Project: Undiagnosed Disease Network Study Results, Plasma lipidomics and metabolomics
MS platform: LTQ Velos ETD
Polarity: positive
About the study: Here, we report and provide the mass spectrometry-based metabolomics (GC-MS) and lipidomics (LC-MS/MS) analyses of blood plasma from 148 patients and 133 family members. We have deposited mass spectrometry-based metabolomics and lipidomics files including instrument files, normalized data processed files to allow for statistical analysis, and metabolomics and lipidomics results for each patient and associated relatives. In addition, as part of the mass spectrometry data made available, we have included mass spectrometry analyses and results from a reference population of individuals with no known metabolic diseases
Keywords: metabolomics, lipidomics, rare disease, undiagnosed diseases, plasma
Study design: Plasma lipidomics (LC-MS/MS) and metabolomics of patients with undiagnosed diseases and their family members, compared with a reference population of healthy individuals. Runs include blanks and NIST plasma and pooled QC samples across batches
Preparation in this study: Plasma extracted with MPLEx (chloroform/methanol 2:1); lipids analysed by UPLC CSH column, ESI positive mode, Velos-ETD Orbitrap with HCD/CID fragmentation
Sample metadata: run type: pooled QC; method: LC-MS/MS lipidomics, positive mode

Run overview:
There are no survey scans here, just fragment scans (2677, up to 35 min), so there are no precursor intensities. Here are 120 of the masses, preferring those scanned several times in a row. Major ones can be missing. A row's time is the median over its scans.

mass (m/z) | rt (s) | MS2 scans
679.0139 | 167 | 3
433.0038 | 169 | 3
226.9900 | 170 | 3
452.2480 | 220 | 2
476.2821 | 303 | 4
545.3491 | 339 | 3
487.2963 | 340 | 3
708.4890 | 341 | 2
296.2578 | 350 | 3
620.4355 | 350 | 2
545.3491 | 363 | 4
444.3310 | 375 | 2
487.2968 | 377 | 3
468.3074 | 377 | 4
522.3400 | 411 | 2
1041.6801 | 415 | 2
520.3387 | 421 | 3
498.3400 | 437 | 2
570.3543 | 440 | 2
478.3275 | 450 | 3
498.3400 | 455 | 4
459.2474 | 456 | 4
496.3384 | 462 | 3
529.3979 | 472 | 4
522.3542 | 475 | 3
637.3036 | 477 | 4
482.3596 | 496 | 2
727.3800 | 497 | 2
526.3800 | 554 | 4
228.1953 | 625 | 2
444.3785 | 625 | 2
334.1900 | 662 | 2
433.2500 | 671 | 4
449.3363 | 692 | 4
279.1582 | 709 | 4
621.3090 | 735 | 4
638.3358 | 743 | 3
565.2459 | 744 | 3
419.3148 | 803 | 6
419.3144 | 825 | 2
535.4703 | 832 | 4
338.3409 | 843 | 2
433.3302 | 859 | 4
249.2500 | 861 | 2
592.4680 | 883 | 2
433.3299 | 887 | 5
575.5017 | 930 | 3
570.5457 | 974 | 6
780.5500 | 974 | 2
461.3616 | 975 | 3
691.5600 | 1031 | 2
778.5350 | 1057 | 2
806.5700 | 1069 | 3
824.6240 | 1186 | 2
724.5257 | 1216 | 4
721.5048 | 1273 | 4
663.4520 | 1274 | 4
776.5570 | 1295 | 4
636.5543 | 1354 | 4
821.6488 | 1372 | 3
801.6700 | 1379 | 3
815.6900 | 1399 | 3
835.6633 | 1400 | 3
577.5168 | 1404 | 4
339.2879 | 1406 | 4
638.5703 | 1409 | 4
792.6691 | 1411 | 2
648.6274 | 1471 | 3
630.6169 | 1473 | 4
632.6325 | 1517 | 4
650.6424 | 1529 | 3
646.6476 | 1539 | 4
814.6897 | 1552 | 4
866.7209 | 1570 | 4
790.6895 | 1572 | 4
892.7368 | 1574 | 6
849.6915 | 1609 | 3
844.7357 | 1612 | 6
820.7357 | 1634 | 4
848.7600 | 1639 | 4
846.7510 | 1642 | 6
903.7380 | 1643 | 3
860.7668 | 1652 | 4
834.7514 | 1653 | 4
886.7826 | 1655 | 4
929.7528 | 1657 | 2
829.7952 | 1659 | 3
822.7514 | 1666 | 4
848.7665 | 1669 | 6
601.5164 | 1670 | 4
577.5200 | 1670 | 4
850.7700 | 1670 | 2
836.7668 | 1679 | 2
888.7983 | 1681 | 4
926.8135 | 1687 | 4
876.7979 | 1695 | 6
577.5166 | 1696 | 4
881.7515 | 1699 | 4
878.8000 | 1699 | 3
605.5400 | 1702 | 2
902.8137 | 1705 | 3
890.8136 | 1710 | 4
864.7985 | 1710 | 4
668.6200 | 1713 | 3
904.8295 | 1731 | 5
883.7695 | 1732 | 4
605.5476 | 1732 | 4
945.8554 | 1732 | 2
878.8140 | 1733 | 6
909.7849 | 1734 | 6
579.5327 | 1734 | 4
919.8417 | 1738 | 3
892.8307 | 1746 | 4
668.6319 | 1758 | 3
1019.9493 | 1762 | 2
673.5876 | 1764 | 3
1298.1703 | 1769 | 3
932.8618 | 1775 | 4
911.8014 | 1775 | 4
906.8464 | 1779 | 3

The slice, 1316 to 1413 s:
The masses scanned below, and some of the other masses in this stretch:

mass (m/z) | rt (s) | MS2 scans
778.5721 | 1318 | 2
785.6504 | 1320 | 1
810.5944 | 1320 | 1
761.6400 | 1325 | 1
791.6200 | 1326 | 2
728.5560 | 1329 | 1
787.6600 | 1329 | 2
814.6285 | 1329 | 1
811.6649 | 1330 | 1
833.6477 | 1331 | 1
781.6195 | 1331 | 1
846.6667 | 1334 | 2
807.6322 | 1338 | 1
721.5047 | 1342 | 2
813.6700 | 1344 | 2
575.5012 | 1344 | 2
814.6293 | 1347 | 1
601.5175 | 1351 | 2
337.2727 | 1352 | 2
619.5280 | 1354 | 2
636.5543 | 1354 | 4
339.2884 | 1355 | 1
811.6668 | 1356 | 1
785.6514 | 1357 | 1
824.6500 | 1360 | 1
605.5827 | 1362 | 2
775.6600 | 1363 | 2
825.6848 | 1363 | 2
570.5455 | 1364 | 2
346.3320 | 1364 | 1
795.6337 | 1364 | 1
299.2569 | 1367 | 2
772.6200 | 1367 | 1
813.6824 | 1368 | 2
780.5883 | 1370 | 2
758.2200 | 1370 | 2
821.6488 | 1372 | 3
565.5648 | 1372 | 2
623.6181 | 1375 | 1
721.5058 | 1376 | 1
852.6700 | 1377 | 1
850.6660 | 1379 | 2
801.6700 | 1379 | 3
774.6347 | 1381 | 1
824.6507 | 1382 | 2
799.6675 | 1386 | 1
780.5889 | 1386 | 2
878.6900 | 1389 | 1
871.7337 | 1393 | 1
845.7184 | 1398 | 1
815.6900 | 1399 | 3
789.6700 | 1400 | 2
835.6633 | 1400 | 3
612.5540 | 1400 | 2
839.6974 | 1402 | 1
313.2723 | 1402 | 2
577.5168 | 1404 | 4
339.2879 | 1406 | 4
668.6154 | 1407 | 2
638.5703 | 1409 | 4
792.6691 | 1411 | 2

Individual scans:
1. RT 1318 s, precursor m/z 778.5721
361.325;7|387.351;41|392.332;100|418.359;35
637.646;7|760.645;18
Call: Best ion formula, uncertain: C45H81NO7P+. Estimated probability 0.80. Likely class: Glycerophospholipids. This scan alone may not settle the call.
Peak assignments:
  392.332 C28H42N+

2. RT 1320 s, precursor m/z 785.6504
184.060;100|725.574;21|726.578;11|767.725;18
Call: The ion is C45H90N2O6P+.

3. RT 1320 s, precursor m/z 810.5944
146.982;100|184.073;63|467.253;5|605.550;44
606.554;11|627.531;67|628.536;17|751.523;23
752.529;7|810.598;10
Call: The ion is C44H86NNaO8P+. This scan alone may not settle the call. Estimated probability 0.90.
Peak assignments:
  810.598 C44H86NNaO8P+ precursor
  751.523 C41H77NaO8P+ (C3H9N lost)
  467.253 C23H41NaO6P+
  146.982 C2H5NaO4P+

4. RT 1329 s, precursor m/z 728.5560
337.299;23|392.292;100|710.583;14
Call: Best ion formula, uncertain: C41H79NO7P+. Estimated probability 0.90. Likely class: Glycerophospholipids.
Peak assignments:
  392.292 C20H43NO4P+

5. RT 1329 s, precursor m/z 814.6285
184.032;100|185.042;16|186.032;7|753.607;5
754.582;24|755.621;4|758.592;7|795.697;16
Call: Best ion formula, uncertain: C46H89NO8P+. This scan alone may not settle the call.

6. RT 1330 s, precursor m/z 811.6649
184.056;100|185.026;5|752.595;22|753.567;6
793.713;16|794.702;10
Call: The ion is C47H92N2O6P+. This scan alone may not settle the call. Much of the strong signal is not assigned to this ion.

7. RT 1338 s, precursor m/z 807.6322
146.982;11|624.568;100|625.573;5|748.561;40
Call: A weak lead: SM 40:2;O2, C45H89N2O6P, [M+Na]+. Estimated probability 0.51.
Peak assignments:
  748.561 C42H80NNaO6P+ (C3H9N lost)
  146.982 C2H5NaO4P+

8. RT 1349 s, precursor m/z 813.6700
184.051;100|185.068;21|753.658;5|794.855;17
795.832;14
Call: Best ion formula, uncertain: C47H92N2O6P+. What was isolated is the M+2 isotope of that ion. Estimated probability 0.50.

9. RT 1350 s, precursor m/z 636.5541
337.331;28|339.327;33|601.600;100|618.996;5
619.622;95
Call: Best ion formula, uncertain: C39H74NO5+. This scan alone may not settle the call. Much of the strong signal is not assigned to this ion.

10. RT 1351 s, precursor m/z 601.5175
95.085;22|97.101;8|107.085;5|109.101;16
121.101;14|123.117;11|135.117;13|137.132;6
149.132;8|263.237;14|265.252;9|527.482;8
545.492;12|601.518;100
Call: Best ion formula, uncertain: C39H69O4+. Estimated probability 0.85.
Peak assignments:
  601.518 C39H69O4+ precursor
  545.492 C36H65O3+ (C3H4O lost)
  527.482 C36H63O2+ (C3H6O2 lost)
  265.252 C18H33O+
  263.237 C18H31O+
  149.132 C11H17+
  137.132 C10H17+
  135.117 C10H15+
  123.117 C9H15+
  121.101 C9H13+
  109.101 C8H13+
  107.085 C8H11+
  97.101 C7H13+
  95.085 C7H11+

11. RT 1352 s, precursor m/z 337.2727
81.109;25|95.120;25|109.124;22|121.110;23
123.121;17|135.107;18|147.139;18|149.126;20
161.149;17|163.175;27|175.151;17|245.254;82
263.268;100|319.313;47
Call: Best ion formula, uncertain: C21H37O3+. Much of the strong signal is not assigned to this ion.

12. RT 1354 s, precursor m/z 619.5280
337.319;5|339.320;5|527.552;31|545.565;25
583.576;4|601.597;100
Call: Reads as inorganic or metal-containing ion. Estimated probability 0.80.

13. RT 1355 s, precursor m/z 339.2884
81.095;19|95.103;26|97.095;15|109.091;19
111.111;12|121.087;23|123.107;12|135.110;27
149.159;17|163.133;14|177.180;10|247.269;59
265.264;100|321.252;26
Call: The ion is C21H39O3+. This scan alone may not settle the call. Much of the strong signal is not assigned to this ion.

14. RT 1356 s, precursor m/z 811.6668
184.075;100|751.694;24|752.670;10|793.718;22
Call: A weak lead: SM 42:3;O2, C47H91N2O6P, [M+H]+. Estimated probability 0.68.
Peak assignments:
  752.670 C46H91NO4P+ (CHNO2 lost)

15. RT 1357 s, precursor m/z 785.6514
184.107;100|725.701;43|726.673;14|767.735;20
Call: Best ion formula, uncertain: C45H90N2O6P+. Much of the strong signal is not assigned to this ion.

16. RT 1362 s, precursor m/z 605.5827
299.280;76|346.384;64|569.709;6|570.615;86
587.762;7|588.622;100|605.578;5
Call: Reads as inorganic or metal-containing ion. Estimated probability 0.80.

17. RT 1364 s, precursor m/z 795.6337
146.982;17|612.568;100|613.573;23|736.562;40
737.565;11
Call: Ion C44H89N2NaO6P+, likely [M+Na]+ of C44H89N2O6P; structure open. Estimated probability 0.78.
Peak assignments:
  736.562 C41H80NNaO6P+ (C3H9N lost)
  146.982 C2H5NaO4P+

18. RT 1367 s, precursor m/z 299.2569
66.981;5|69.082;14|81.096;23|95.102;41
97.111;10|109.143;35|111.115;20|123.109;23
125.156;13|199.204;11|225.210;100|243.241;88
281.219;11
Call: Best ion formula, uncertain: C18H35O3+. This scan alone may not settle the call. Much of the strong signal is not assigned to this ion.

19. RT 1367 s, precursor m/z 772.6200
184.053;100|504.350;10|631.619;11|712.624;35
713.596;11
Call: Probably PC O-36:2, C44H86NO7P, as [M+H]+. This scan alone may not settle the call. Estimated probability 0.77.

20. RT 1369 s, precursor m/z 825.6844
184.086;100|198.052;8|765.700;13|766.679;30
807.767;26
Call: A weak lead: SM 43:3;O2, C48H93N2O6P, [M+H]+. This scan alone may not settle the call. Estimated probability 0.54.
Peak assignments:
  766.679 C47H93NO4P+ (CHNO2 lost)
  198.052 C5H13NO5P+

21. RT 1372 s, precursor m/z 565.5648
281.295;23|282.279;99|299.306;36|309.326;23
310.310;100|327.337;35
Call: [M+H]+ of C36H72N2O2; probably N-[2-(hexadecanoylamino)ethyl]octadecanamide, CCCCCCCCCCCCCCCCCC(=O)NCCNC(=O)CCCCCCCCCCCCCCC or a near isomer. Estimated probability 0.73. Likely class: Fatty Acyls.
Peak assignments:
  327.337 C20H43N2O+
  310.310 C20H40NO+
  309.326 C20H41N2+
  299.306 C18H39N2O+
  282.279 C18H36NO+
  281.295 C18H37N2+

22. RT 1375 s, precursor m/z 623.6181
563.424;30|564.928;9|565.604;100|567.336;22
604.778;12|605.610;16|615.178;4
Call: Reads as inorganic or metal-containing ion. This scan alone may not settle the call. Estimated probability 0.78.

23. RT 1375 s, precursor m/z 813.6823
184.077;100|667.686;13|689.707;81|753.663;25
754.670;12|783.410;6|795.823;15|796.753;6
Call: The ion is C47H94N2O6P+. Estimated probability 0.99. Likely class: Sphingolipids.
Peak assignments:
  753.663 C45H90N2O4P+ (C2H4O2 lost)

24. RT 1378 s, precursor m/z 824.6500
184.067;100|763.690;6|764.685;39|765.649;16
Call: Best ion formula, uncertain: C48H91NO7P+. Much of the strong signal is not assigned to this ion.

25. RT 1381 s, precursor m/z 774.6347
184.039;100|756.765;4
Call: Best ion formula, uncertain: C44H89NO7P+. This scan alone may not settle the call.

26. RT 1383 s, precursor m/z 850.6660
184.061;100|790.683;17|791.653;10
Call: Ion C50H93NO7P+, likely [M+H]+ of C50H92NO7P; structure open. This scan alone may not settle the call. Estimated probability 0.82.
Peak assignments:
  791.653 C48H90NO5P+•
  184.061 C8H10NO4+

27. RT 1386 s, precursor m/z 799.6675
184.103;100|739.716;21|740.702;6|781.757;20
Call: Best ion formula, uncertain: C46H92N2O6P+. This scan alone may not settle the call. Much of the strong signal is not assigned to this ion.

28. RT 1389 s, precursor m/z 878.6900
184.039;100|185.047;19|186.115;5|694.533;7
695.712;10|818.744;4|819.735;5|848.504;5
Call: A weak lead: PC O-44:6, C52H94NO7P, [M+H]+. What was isolated is the M+2 isotope of that ion. Estimated probability 0.55.

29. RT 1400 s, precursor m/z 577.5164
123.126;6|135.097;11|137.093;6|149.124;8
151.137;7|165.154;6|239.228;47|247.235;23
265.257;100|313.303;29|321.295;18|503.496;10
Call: The ion is C37H69O4+. This scan alone may not settle the call.

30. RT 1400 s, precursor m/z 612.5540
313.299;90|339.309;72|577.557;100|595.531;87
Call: The ion is C37H74NO5+. This scan alone may not settle the call.

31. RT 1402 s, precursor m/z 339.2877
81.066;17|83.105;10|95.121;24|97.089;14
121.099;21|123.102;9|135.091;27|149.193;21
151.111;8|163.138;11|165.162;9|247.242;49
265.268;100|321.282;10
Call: Best ion formula, uncertain: C21H39O3+. Much of the strong signal is not assigned to this ion.

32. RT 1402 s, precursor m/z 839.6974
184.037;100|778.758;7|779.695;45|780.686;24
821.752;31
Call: Probably SM 44:3;O2, C49H95N2O6P, as [M+H]+. This scan alone may not settle the call. Estimated probability 0.74.
Peak assignments:
  184.037 C4H11NO5P+

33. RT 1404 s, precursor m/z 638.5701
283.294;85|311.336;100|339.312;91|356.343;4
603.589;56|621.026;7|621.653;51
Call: Best ion formula, uncertain: C39H76NO5+. This scan alone may not settle the call. Much of the strong signal is not assigned to this ion.

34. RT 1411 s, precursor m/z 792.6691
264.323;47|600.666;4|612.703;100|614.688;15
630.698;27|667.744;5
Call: The ion is C48H90NO7+. This scan alone may not settle the call. Much of the strong signal is not assigned to this ion.

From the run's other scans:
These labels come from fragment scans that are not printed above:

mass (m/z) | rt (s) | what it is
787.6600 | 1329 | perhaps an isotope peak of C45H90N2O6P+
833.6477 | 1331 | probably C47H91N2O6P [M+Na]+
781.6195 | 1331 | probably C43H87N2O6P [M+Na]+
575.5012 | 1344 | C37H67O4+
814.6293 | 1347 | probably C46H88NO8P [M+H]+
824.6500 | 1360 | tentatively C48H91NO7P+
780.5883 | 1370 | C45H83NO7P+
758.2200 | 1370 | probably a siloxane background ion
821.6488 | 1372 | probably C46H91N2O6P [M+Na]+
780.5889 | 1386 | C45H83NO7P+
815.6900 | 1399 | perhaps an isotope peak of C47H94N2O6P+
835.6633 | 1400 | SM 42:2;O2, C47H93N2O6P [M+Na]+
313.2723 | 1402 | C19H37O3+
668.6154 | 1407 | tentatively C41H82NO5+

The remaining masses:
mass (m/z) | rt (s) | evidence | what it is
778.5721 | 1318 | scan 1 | tentatively C45H81NO7P+
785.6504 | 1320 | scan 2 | probably C45H90N2O6P+
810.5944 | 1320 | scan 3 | probably C44H86NNaO8P+
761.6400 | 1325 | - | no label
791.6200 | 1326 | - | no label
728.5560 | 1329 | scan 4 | tentatively C41H79NO7P+
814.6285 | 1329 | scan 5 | tentatively C46H89NO8P+
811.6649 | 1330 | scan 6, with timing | probably [M+H]+ of the molecule that gives 833.6477 (C47H91N2O6P)
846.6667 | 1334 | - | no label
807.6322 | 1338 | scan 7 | tentatively SM 40:2;O2, C45H89N2O6P [M+Na]+
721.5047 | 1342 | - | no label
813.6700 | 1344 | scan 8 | perhaps an isotope peak of C47H92N2O6P+
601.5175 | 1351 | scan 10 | tentatively C39H69O4+
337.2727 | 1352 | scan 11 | tentatively C21H37O3+ (the spectrum may be mixed)
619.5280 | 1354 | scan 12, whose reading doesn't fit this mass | no label
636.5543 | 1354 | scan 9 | tentatively C39H74NO5+ (the spectrum may be mixed)
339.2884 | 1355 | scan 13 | probably C21H39O3+ (the spectrum may be mixed)
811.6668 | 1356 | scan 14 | tentatively SM 42:3;O2, C47H91N2O6P [M+H]+
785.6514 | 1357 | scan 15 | tentatively C45H90N2O6P+ (the spectrum may be mixed)
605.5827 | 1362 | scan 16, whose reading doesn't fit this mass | no label
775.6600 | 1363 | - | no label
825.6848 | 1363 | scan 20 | tentatively SM 43:3;O2, C48H93N2O6P [M+H]+
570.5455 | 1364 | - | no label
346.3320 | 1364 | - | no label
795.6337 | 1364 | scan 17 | probably C44H89N2O6P [M+Na]+
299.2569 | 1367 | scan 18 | tentatively C18H35O3+ (the spectrum may be mixed)
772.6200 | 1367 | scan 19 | likely PC O-36:2, C44H86NO7P [M+H]+
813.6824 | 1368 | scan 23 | C47H94N2O6P+
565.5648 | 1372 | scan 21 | likely N-[2-(hexadecanoylamino)ethyl]octadecanamide or an isomer, C36H72N2O2 [M+H]+, usually a lab contaminant
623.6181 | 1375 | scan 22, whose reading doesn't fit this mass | no label
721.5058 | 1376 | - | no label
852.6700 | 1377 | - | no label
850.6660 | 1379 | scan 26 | probably C50H92NO7P [M+H]+
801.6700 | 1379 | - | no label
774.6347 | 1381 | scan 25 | tentatively C44H89NO7P+
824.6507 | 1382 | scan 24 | tentatively C48H91NO7P+ (the spectrum may be mixed)
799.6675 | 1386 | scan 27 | tentatively C46H92N2O6P+ (the spectrum may be mixed)
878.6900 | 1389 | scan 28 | perhaps an isotope peak of C52H95NO7P+
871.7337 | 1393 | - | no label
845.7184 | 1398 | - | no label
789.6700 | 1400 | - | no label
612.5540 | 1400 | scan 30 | probably C37H74NO5+
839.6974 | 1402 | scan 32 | likely SM 44:3;O2, C49H95N2O6P [M+H]+
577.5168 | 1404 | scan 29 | probably C37H69O4+
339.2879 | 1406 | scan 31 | tentatively C21H39O3+ (the spectrum may be mixed)
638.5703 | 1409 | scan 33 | tentatively C39H76NO5+ (the spectrum may be mixed)
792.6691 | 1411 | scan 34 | probably C48H90NO7+ (the spectrum may be mixed)

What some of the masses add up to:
- At 1331 s, 2 masses probably come from one molecule, C47H91N2O6P: 833.6477 [M+Na]+ and 811.6649 [M+H]+.